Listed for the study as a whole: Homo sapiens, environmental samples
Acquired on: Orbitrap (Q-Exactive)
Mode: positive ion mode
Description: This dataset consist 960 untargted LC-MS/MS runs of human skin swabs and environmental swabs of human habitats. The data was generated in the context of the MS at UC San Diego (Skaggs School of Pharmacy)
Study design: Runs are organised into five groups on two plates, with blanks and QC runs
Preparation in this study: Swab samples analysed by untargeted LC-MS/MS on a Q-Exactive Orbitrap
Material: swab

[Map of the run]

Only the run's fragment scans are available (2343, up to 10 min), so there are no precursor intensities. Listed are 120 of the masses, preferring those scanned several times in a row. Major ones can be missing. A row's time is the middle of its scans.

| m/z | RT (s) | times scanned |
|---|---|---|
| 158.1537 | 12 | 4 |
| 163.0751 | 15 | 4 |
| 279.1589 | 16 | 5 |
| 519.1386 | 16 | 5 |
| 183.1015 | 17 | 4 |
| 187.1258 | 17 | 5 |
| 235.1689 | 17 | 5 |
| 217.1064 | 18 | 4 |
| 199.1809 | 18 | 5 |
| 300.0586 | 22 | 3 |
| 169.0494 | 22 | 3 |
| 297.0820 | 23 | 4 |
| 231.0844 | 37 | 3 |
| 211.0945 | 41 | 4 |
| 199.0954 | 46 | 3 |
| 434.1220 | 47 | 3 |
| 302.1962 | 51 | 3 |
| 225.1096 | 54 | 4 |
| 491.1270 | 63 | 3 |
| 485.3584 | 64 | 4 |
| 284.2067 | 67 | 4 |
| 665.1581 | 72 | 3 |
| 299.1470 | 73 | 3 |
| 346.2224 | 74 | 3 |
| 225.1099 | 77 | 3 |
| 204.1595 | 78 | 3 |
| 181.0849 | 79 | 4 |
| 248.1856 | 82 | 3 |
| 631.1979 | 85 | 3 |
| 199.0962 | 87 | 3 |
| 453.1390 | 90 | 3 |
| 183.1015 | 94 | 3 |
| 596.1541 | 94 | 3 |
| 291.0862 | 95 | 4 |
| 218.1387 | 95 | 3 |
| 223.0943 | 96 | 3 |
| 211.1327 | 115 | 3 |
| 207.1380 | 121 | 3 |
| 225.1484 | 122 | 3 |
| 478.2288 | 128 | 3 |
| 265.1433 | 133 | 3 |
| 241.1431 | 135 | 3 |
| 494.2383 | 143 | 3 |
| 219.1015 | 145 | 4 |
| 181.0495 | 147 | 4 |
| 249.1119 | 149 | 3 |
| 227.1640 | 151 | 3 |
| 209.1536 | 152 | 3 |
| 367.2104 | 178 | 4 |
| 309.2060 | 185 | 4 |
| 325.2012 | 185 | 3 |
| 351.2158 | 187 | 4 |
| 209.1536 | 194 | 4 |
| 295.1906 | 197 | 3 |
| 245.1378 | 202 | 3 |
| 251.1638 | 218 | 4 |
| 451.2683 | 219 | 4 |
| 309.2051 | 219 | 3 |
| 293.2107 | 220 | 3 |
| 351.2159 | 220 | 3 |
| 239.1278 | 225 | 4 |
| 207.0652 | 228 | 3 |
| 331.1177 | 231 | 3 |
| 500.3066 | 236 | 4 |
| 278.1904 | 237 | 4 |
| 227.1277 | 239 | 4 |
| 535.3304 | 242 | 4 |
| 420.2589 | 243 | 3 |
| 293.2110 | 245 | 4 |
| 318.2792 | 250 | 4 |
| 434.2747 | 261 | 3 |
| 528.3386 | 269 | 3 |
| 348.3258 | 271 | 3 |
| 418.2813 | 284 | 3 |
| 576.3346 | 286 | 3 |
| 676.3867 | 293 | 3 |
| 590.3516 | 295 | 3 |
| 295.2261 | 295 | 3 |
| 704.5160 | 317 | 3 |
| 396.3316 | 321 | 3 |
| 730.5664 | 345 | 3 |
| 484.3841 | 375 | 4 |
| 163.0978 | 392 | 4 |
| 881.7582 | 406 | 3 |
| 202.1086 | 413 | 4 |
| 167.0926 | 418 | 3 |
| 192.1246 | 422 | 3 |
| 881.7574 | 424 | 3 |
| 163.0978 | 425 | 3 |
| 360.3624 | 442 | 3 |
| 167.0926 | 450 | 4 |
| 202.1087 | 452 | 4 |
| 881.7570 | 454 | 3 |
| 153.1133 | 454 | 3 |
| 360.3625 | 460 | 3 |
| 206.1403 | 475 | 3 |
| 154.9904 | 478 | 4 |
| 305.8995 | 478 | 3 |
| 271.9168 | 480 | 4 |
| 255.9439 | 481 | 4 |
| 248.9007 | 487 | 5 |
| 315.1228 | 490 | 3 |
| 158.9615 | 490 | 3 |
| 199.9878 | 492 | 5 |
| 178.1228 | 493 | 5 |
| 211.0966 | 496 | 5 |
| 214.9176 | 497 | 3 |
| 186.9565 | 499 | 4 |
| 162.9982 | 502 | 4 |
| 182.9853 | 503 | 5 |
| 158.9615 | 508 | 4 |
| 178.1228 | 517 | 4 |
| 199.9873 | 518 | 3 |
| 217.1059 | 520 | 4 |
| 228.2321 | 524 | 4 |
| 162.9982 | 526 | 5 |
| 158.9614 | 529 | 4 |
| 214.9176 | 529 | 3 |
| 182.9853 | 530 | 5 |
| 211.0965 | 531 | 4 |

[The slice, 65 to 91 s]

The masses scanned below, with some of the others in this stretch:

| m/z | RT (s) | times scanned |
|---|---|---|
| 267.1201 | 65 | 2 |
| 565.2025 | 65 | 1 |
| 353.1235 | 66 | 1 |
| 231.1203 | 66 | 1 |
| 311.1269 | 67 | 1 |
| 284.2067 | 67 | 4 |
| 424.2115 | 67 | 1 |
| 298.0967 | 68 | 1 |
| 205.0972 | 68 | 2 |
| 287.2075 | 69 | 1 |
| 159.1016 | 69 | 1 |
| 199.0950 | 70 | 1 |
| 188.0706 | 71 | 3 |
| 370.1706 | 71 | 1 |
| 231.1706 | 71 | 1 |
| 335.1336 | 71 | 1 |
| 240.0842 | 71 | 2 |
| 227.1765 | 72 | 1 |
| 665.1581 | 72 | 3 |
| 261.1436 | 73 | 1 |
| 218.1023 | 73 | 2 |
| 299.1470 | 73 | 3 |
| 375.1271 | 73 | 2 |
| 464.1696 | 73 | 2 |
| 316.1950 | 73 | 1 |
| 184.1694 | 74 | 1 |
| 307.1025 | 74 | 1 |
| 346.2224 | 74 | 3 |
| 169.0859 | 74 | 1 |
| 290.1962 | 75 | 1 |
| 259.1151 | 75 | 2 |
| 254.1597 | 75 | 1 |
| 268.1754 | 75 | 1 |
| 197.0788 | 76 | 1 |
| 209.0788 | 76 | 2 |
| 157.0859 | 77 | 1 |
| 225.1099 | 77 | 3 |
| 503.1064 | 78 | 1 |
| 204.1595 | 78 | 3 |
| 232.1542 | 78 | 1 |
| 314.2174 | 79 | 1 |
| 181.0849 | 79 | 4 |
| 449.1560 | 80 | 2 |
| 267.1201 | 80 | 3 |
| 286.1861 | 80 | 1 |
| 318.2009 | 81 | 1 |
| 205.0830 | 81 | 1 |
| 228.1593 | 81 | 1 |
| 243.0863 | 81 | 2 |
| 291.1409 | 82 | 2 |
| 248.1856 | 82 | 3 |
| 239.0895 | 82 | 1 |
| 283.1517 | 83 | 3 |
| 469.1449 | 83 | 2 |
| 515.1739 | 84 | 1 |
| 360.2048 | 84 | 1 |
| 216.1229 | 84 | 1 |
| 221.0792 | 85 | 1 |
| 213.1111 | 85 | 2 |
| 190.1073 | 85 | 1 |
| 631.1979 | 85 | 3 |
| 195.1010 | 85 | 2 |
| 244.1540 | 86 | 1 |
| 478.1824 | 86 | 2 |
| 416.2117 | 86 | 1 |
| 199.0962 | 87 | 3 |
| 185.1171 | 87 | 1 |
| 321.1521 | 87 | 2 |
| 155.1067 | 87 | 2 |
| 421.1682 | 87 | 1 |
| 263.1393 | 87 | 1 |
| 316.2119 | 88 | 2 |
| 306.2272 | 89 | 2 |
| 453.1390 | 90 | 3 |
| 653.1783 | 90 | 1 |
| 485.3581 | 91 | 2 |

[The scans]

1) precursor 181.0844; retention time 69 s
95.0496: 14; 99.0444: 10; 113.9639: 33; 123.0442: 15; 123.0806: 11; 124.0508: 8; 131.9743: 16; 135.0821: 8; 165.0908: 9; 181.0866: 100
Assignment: Small ions: 124.0508 C5H6N3O+, 123.0806 C8H11O+, 123.0442 C7H7O2+, 99.0444 C5H7O2+, 95.0496 C6H7O+. No confident formula. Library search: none.

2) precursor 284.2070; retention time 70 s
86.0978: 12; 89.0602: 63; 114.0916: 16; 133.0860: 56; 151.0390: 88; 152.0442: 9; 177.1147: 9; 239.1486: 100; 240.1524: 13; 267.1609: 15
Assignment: Likely formula C12H26O6 ([M+NH4]+, ion C12H30NO6+). Class: Organooxygen compounds. A better scan would help confirm this.
Assigned peaks:
89.0602 C4H9O2+
133.0860 C6H13O3+
239.1486 C10H23O6+ (loss of C2H7N)
Structure candidates for C12H26O6 [M+NH4]+, most likely first:
3,6,9,12,15-Pentaoxaheptadecan-1-ol, CCOCCOCCOCCOCCOCCO: 49%
other: 51%

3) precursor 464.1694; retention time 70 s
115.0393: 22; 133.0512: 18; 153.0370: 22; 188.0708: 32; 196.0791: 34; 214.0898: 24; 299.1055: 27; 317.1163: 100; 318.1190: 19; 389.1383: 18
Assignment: Losses from the precursor: C2H5NO2 to 389.1383. Small ions: 133.0512 C6H5N4+, 115.0393 C5H7O3+. No confident formula. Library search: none.

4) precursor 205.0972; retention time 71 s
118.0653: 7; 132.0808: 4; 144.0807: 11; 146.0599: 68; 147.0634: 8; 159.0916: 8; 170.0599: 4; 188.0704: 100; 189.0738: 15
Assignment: C11H12N2O2, seen as [M+H]+. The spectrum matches Tryptophan, NC(Cc1c[nH]c2ccccc12)C(=O)O (MSI level 2). Could also be O=C(O)CNCc1c[nH]c2ccccc12. Class: Organoheterocyclic compounds > Indoles and derivatives.
Assigned peaks:
118.0653 C8H8N+ (loss of C3H5NO2)
132.0808 C9H10N+ (loss of C2H3NO2)
144.0807 C10H10N+ (loss of CH3NO2)
146.0599 C9H8NO+ (loss of C2H5NO)
159.0916 C10H11N2+ (loss of CH2O2)
170.0599 C11H8NO+ (loss of H2O + NH3)
188.0704 C11H10NO2+ (loss of NH3)

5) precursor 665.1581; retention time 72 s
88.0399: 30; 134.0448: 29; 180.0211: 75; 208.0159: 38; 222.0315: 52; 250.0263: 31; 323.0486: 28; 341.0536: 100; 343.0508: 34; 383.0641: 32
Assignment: Losses from the precursor: C12H20O10 to 341.0536. Small ions: 88.0399 C3H6NO2+. No confident formula. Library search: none.

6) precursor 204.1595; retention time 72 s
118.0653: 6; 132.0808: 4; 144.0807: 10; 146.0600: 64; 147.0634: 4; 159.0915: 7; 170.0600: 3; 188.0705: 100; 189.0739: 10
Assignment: Tentative composition C10H22NO3+. A better scan would help confirm this. Much of the strong signal is not assigned to this ion.

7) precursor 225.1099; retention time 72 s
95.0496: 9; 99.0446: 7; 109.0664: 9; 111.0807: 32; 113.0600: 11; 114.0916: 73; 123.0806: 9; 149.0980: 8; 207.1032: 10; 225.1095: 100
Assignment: Tentative composition C10H18NaO4+.

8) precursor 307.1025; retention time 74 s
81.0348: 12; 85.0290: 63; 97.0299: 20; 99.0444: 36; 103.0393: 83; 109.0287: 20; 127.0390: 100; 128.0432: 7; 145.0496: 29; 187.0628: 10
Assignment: Likely formula C12H18O9 ([M+H]+, ion C12H19O9+).
Assigned peaks:
85.0290 C4H5O2+
99.0444 C5H7O2+
103.0393 C4H7O3+
109.0287 C6H5O2+ (loss of C6H14O7)
127.0390 C6H7O3+ (loss of C6H12O6)
145.0496 C6H9O4+ (loss of C6H10O5)

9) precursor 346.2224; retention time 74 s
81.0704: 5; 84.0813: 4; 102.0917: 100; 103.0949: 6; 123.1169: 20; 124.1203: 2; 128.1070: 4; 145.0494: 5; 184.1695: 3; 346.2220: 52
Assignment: Likely formula C17H31NO6 ([M+H]+, ion C17H32NO6+).
Assigned peaks:
81.0704 C6H9+
102.0917 C5H12NO+
123.1169 C9H15+
128.1070 C7H14NO+
145.0494 C6H9O4+
346.2220 C17H32NO6+ (precursor)
Structure candidates for C17H31NO6 [M+H]+, most likely first:
CC1(C)CC(OC(=O)CCC(=O)OCCO)CC(C)(C)N1CCO (in silico): 16%
CC1(C)CC(OCCOC(=O)CCC(=O)O)CC(C)(C)N1CCO (in silico): 5%
other: 79%

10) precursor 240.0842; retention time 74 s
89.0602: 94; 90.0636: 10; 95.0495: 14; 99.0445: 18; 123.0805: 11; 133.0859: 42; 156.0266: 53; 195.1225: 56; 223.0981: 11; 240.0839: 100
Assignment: Likely formula C9H15NO5 ([M+Na]+, ion C9H15NNaO5+). Class: Carboxylic acids and derivatives. This ion alone may not settle the call.
Assigned peaks:
89.0602 C4H9O2+ (loss of C5H6NNaO3)
95.0495 C6H7O+ (loss of C3H8NNaO4)
99.0445 C5H7O2+ (loss of C4H8NNaO3)
123.0805 C8H11O+ (loss of CH4NNaO4)
133.0859 C6H13O3+ (loss of C3H2NNaO2)
156.0266 C4H7NNaO4+ (loss of C5H8O)
240.0839 C9H15NNaO5+ (precursor)

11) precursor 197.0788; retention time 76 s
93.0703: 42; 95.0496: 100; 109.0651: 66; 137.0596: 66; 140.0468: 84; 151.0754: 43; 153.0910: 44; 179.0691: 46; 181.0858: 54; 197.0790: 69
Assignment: Tentative composition C8H14NaO4+. A better scan would help confirm this.
Assigned peaks:
93.0703 C7H9+
95.0496 C6H7O+
109.0651 C7H9O+
137.0596 C8H9O2+
179.0691 C8H12NaO3+ (loss of H2O)
197.0790 C8H14NaO4+ (precursor)

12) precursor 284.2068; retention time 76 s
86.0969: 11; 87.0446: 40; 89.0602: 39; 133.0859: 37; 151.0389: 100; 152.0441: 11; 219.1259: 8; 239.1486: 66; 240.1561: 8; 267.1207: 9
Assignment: Tentative composition C12H30NO6+.
Assigned peaks:
87.0446 C4H7O2+
89.0602 C4H9O2+
133.0859 C6H13O3+
239.1486 C10H23O6+ (loss of C2H7N)
Structure candidates for C12H26O6 [M+NH4]+, most likely first:
3,6,9,12,15-Pentaoxaheptadecan-1-ol, CCOCCOCCOCCOCCOCCO: 18%
CCOC(COCCOCCOCCO)OCC (in silico): 3%
other: 79%

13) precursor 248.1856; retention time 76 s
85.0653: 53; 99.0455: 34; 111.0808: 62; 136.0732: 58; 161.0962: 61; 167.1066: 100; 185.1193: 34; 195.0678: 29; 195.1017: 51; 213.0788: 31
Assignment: Tentative composition C12H26NO4+.

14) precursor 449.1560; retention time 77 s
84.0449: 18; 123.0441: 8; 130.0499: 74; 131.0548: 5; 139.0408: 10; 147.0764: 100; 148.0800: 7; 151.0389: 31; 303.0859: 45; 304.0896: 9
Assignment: Likely formula C21H24N2O9 ([M+H]+, ion C21H25N2O9+).
Assigned peaks:
84.0449 C4H6NO+
123.0441 C7H7O2+
130.0499 C5H8NO3+
147.0764 C5H11N2O3+
151.0389 C8H7O3+
303.0859 C16H15O6+ (loss of C5H10N2O3)
Structure candidates for C21H24N2O9 [M+H]+, most likely first:
NC(=O)CCC(NCc1c(O)cc(O)c2c1OC(c1ccc(O)c(O)c1)C(O)C2)C(=O)O (in silico): 15%
other: 85%

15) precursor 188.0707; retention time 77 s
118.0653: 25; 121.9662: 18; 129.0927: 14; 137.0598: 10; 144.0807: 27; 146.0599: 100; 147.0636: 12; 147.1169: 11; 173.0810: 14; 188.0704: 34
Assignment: Elutes with scan 4, and together they fit one molecule, C11H12N2O2, as [M+H]+ there and [M+H-NH3]+ here. So this ion is probably C11H10NO2+.
Assigned peaks:
118.0653 C8H8N+ (loss of C3H2O2)
144.0807 C10H10N+ (loss of CO2)
146.0599 C9H8NO+ (loss of C2H2O)
188.0704 C11H10NO2+ (precursor)

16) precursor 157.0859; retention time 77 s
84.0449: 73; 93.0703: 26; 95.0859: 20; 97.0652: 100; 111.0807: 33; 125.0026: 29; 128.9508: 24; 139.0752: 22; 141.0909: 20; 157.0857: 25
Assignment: Ion formula C8H13O3+; adduct and structure open. A better scan would help confirm this.

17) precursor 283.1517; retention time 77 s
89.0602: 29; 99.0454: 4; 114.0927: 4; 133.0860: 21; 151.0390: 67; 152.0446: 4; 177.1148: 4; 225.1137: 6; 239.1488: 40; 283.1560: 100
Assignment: Small ions: 133.0860 C6H13O3+, 89.0602 C4H9O2+. Possible markers: 133.0860 (polyethylene glycol unit), 89.0602 (polyethylene glycol unit). No confident formula. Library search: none.

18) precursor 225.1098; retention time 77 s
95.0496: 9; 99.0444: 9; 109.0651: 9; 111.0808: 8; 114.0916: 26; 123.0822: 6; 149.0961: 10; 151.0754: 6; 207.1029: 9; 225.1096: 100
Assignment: Small ions: 114.0916 C6H12NO+, 111.0808 C7H11O+, 99.0444 C5H7O2+. No confident formula. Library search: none.

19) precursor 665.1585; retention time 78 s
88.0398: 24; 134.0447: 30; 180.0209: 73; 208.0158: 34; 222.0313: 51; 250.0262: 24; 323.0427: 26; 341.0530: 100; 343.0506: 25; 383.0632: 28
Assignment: Losses from the precursor: C12H20O10 to 341.0530. Small ions: 88.0398 C3H6NO2+. No confident formula. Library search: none.

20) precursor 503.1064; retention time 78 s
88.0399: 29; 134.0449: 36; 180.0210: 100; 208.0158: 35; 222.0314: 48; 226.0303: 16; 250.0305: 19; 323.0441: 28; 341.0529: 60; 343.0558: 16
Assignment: Tentative composition C20H24ClN2O11+.
Assigned peaks:
88.0399 C3H6NO2+
134.0449 C4H8NO4+
180.0210 C9H7ClNO+
208.0158 C10H7ClNO2+
222.0314 C11H9ClNO2+
226.0303 C13H7ClN2+•
250.0305 C15H7ClN2+•
323.0441 C14H12ClN2O5+ (loss of C6H12O6)
341.0529 C14H14ClN2O6+ (loss of C6H10O5)

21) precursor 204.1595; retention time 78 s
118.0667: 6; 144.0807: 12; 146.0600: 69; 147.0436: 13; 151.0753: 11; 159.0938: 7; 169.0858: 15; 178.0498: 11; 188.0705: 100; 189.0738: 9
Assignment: Tentative composition C10H22NO3+. A better scan would help confirm this. Much of the strong signal is not assigned to this ion.

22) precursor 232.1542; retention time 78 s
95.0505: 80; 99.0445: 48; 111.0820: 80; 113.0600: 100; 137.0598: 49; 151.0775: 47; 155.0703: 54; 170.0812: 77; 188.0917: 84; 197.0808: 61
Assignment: Ion formula C11H22NO4+; adduct and structure open.

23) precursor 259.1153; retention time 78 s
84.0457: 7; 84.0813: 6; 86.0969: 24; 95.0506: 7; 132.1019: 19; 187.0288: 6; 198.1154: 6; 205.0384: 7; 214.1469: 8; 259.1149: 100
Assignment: Small ions: 86.0969 C5H12N+, 84.0813 C5H10N+. Possible markers: 86.0969 (leucine or isoleucine immonium), 84.0813 (lysine or pipecolate immonium). No confident formula. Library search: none.

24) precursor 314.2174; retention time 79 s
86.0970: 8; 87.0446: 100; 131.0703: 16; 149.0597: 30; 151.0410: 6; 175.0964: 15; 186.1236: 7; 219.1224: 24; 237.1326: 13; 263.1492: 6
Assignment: Tentative composition C13H32NO7+. This ion alone may not settle the call.
Assigned peaks:
86.0970 C5H12N+
87.0446 C4H7O2+
131.0703 C6H11O3+
149.0597 C9H9O2+
219.1224 C10H19O5+

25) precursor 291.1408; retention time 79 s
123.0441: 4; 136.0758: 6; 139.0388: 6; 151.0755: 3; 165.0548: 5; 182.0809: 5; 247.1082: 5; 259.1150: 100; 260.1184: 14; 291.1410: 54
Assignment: Tentative composition C11H24NaO7+. This ion alone may not settle the call.
Assigned peaks:
123.0441 C7H7O2+
139.0388 C7H7O3+
259.1150 C10H20NaO6+ (loss of CH4O)
291.1410 C11H24NaO7+ (precursor)

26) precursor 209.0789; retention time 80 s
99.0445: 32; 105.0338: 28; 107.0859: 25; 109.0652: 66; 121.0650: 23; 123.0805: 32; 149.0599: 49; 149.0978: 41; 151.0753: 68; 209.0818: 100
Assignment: Small ions: 123.0805 C8H11O+, 109.0652 C7H9O+, 107.0859 C8H11+, 99.0445 C5H7O2+. No confident formula. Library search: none.

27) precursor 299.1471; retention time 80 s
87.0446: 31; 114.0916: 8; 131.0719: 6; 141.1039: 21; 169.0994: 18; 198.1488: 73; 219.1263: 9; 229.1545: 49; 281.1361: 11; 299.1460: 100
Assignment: Tentative composition C13H24NaO6+. A better scan would help confirm this.

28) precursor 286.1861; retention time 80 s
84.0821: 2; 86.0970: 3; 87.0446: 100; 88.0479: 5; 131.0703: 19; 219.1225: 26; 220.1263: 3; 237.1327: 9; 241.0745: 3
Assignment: Likely formula C11H24O7 ([M+NH4]+, ion C11H28NO7+).
Assigned peaks:
87.0446 C4H7O2+
131.0703 C6H11O3+
219.1225 C10H19O5+
237.1327 C10H21O6+
Structure candidates for C11H24O7 [M+NH4]+, most likely first:
COC(O)COCCOCCOCCOCCO: 15%
other: 85%

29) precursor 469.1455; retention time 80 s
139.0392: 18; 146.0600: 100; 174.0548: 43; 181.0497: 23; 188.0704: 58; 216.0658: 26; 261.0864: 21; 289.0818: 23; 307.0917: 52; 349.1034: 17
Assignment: Likely formula C20H24N2O11 ([M+H]+, ion C20H25N2O11+).
Assigned peaks:
139.0392 C7H7O3+
146.0600 C9H8NO+
174.0548 C10H8NO2+
181.0497 C9H9O4+
188.0704 C11H10NO2+
216.0658 C12H10NO3+
289.0818 C14H13N2O5+ (loss of C6H12O6)
349.1034 C16H17N2O7+ (loss of C4H8O4)
Structure candidates for C20H24N2O11 [M+H]+, most likely first:
O=C(O)CC(NC(=O)CC1C(=O)N(C2OC(CO)C(O)C(O)C2O)c2ccccc21)C(=O)O: 18%
other: 82%

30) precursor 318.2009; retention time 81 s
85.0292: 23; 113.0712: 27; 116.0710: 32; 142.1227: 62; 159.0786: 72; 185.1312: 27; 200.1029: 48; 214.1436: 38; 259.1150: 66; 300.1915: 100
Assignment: Losses from the precursor: H2O to 300.1915. Small ions: 142.1227 C8H16NO+, 116.0710 C5H10NO2+, 113.0712 C5H9N2O+. No confident formula. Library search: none.

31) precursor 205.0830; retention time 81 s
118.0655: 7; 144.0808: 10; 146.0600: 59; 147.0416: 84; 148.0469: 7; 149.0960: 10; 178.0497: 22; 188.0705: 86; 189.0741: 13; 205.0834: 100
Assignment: Tentative composition C10H14NaO3+.

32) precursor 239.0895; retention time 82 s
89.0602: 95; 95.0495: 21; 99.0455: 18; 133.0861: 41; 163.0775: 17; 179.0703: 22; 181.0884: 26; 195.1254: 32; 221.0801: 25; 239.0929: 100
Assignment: Losses from the precursor: H2O to 221.0801. Small ions: 133.0861 C6H13O3+, 95.0495 C6H7O+, 89.0602 C4H9O2+. Possible markers: 133.0861 (polyethylene glycol unit), 89.0602 (polyethylene glycol unit). No confident formula. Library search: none.

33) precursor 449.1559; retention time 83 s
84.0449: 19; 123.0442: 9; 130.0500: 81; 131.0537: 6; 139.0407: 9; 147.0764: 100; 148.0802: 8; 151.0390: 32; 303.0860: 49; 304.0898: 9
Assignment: Likely formula C21H24N2O9 ([M+H]+, ion C21H25N2O9+).
Assigned peaks:
84.0449 C4H6NO+
123.0442 C7H7O2+
130.0500 C5H8NO3+
147.0764 C5H11N2O3+
151.0390 C8H7O3+
303.0860 C16H15O6+ (loss of C5H10N2O3)
Structure candidates for C21H24N2O9 [M+H]+, most likely first:
NC(=O)CCC(NCc1c(O)cc(O)c2c1OC(c1ccc(O)c(O)c1)C(O)C2)C(=O)O (in silico): 15%
other: 85%

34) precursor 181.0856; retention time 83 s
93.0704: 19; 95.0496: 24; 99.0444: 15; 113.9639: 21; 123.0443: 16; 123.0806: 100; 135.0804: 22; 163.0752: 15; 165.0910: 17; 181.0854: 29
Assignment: Tentative composition C10H13O3+.
Assigned peaks:
93.0704 C7H9+ (loss of C3H4O3)
95.0496 C6H7O+ (loss of C4H6O2)
99.0444 C5H7O2+ (loss of C5H6O)
123.0443 C7H7O2+ (loss of C3H6O)
123.0806 C8H11O+ (loss of C2H2O2)
135.0804 C9H11O+ (loss of CH2O2)
163.0752 C10H11O2+ (loss of H2O)
181.0854 C10H13O3+ (precursor)

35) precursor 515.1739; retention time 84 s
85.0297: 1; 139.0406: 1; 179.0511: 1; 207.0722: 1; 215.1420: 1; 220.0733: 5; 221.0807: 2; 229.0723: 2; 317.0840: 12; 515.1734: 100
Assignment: Likely formula C21H32O13 ([M+Na]+, ion C21H32NaO13+).
Assigned peaks:
215.1420 C13H20NaO+
220.0733 C12H12O4+•
221.0807 C12H13O4+
317.0840 C11H18NaO9+ (loss of C10H14O4)
515.1734 C21H32NaO13+ (precursor)

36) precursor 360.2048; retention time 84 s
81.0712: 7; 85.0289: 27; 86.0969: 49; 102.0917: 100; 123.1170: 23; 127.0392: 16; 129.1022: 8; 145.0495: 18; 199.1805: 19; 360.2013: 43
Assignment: Small ions: 129.1022 C6H13N2O+, 127.0392 C6H7O3+, 123.1170 C9H15+, 102.0917 C5H12NO+, 86.0969 C5H12N+, 85.0289 C4H5O2+. Possible markers: 86.0969 (leucine or isoleucine immonium). Tentative formulas, best first: C16H31N3O4P+ 0.23. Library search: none.

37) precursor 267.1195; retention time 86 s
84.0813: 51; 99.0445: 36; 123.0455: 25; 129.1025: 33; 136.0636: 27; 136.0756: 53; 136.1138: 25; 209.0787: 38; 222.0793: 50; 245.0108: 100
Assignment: Small ions: 129.1025 C6H13N2O+, 99.0445 C5H7O2+. No confident formula. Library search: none.

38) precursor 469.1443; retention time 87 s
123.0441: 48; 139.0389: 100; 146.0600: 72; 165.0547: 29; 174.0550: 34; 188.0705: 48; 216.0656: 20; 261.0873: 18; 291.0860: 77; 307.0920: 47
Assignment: Likely formula C20H24N2O11 ([M+H]+, ion C20H25N2O11+). A better scan would help confirm this.
Assigned peaks:
123.0441 C7H7O2+
139.0389 C7H7O3+
146.0600 C9H8NO+
165.0547 C9H9O3+
174.0550 C10H8NO2+
188.0705 C11H10NO2+
216.0656 C12H10NO3+
261.0873 C13H13N2O4+
291.0860 C15H15O6+ (loss of C5H10N2O5)
307.0920 C14H15N2O6+ (loss of C6H10O5)
Structure candidates for C20H24N2O11 [M+H]+, most likely first:
O=C(O)CC(NC(=O)CC1C(=O)N(C2OC(CO)C(O)C(O)C2O)c2ccccc21)C(=O)O: 15%
other: 85%

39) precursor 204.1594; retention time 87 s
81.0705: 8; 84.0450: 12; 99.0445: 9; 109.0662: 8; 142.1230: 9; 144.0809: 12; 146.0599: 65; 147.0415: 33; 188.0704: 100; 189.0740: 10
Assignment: Tentative composition C10H22NO3+. A better scan would help confirm this. Much of the strong signal is not assigned to this ion.

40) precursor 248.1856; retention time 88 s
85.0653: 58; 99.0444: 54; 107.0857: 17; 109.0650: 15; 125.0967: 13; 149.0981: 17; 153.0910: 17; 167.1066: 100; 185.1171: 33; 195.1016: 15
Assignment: Likely formula C12H22O4 ([M+NH4]+, ion C12H26NO4+).
Assigned peaks:
85.0653 C5H9O+ (loss of C7H17NO3)
99.0444 C5H7O2+
107.0857 C8H11+
109.0650 C7H9O+
125.0967 C8H13O+
153.0910 C9H13O2+
167.1066 C10H15O2+
185.1171 C10H17O3+

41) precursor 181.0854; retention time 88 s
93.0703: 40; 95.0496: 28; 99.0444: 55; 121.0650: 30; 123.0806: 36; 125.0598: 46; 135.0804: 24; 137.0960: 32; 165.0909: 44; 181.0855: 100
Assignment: Precursor ion composition C10H13O3+; no structure assigned.
Assigned peaks:
93.0703 C7H9+ (loss of C3H4O3)
95.0496 C6H7O+ (loss of C4H6O2)
99.0444 C5H7O2+ (loss of C5H6O)
121.0650 C8H9O+ (loss of C2H4O2)
123.0806 C8H11O+ (loss of C2H2O2)
125.0598 C7H9O2+ (loss of C3H4O)
135.0804 C9H11O+ (loss of CH2O2)
137.0960 C9H13O+ (loss of CO2)
181.0855 C10H13O3+ (precursor)

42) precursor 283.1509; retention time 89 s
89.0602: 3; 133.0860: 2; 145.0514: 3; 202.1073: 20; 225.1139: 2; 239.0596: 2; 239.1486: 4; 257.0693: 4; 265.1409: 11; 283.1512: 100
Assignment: Tentative composition C13H24NaO5+. A better scan would help confirm this.

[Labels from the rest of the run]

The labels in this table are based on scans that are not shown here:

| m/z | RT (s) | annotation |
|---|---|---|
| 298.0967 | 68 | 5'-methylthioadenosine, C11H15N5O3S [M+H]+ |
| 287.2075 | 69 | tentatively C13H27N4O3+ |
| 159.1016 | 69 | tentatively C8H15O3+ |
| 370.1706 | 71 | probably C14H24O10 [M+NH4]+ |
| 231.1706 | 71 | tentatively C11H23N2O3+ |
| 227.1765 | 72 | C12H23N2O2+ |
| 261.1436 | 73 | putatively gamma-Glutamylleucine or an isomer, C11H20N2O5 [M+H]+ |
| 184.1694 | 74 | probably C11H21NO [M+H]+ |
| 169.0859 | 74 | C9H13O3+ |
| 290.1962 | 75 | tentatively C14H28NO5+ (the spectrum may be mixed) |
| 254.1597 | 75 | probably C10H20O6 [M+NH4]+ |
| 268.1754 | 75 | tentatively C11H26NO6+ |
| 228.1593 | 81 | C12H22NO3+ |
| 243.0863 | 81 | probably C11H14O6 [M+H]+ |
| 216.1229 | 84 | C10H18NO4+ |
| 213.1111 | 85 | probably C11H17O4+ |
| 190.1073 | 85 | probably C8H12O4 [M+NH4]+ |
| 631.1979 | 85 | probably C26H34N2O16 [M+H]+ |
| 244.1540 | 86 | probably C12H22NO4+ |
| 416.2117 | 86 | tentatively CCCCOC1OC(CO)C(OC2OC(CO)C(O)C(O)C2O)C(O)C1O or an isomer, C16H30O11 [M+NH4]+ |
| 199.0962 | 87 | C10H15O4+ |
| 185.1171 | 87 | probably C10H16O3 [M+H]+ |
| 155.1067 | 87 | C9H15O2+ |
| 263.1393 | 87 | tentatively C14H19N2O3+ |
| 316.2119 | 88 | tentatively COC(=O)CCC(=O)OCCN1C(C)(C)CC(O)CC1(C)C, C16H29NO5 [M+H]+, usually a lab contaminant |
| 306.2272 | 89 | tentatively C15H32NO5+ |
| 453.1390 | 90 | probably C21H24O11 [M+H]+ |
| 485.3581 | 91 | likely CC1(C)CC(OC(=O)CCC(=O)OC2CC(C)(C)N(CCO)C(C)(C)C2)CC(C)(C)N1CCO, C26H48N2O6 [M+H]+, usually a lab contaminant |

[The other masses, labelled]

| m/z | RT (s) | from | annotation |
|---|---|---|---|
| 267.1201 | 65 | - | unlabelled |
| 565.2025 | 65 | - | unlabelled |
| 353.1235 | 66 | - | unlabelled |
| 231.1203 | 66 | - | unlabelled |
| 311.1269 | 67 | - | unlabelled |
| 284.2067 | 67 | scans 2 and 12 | probably C12H26O6 [M+NH4]+ |
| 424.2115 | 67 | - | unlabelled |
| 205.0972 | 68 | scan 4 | putatively Tryptophan or an isomer, C11H12N2O2 [M+H]+ |
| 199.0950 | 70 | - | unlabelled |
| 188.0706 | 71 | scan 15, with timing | probably [M+H-NH3]+ of the molecule that gives 205.0972 (putatively Tryptophan or an isomer) |
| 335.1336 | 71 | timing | probably [M+H-H2O]+ of the molecule that gives 370.1706 (C14H24O10) |
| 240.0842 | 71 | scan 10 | probably C9H15NO5 [M+Na]+ |
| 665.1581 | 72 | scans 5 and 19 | unlabelled |
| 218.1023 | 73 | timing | probably [M+H]+ of the molecule that gives 240.0842 (C9H15NO5) |
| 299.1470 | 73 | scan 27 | tentatively C13H24NaO6+ |
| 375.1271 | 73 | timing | probably [M+Na]+ of the molecule that gives 370.1706 (C14H24O10) |
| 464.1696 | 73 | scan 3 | unlabelled |
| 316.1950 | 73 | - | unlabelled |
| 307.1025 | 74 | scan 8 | probably C12H18O9 [M+H]+ |
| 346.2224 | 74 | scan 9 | probably C17H31NO6 [M+H]+ |
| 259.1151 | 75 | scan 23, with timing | probably [M+Na]+ of the molecule that gives 254.1597 (C10H20O6) |
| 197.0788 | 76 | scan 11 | tentatively C8H14NaO4+ |
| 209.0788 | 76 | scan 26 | unlabelled |
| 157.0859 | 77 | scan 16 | probably C8H13O3+ |
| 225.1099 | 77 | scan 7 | tentatively C10H18NaO4+ |
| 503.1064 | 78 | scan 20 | tentatively C20H24ClN2O11+ |
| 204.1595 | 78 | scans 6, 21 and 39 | tentatively C10H22NO3+ (the spectrum may be mixed) |
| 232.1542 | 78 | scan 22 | probably C11H22NO4+ |
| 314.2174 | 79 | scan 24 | tentatively C13H32NO7+ |
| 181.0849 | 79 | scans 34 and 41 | tentatively C10H13O3+ |
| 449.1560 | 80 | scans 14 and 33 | probably C21H24N2O9 [M+H]+ |
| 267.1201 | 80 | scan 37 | unlabelled |
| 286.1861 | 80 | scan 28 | probably C11H24O7 [M+NH4]+ |
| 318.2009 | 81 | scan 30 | unlabelled |
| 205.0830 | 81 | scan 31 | tentatively C10H14NaO3+ |
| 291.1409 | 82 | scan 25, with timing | probably [M+Na]+ of the molecule that gives 286.1861 (C11H24O7) |
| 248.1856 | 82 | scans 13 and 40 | probably C12H22O4 [M+NH4]+ |
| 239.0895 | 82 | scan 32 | unlabelled |
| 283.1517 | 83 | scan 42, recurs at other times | tentatively C13H24NaO5+ (perhaps background, or a peak's tail) |
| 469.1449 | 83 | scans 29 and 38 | probably C20H24N2O11 [M+H]+ |
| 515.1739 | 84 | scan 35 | probably C21H32O13 [M+Na]+ |
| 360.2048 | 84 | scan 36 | unlabelled |
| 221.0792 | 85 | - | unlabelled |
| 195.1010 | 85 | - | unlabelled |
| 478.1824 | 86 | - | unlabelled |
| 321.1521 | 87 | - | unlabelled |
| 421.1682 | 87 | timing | probably [M+Na]+ of the molecule that gives 416.2117 (tentatively CCCCOC1OC(CO)C(OC2OC(CO)C(O)C(O)C2O)C(O)C1O or an isomer) |
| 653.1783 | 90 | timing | probably [M+Na]+ of the molecule that gives 631.1979 (C26H34N2O16) |

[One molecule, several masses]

- At 68 s, 2 masses probably come from one molecule, putatively Tryptophan or an isomer (C11H12N2O2): 205.0972 [M+H]+ and 188.0706 [M+H-NH3]+.
- At 71 s, 3 masses probably come from one molecule, C14H24O10: 370.1706 [M+NH4]+, 375.1271 [M+Na]+ and 335.1336 [M+H-H2O]+.
- At 71 s, 2 masses probably come from one molecule, C9H15NO5: 240.0842 [M+Na]+ and 218.1023 [M+H]+.
- At 75 s, 2 masses probably come from one molecule, C10H20O6: 254.1597 [M+NH4]+ and 259.1151 [M+Na]+.
- At 80 s, 2 masses probably come from one molecule, C11H24O7: 286.1861 [M+NH4]+ and 291.1409 [M+Na]+.
- At 85 s, 2 masses probably come from one molecule, C26H34N2O16: 631.1979 [M+H]+ and 653.1783 [M+Na]+.
- At 86 s, 2 masses probably come from one molecule, tentatively CCCCOC1OC(CO)C(OC2OC(CO)C(O)C(O)C2O)C(O)C1O or an isomer (C16H30O11): 416.2117 [M+NH4]+ and 421.1682 [M+Na]+.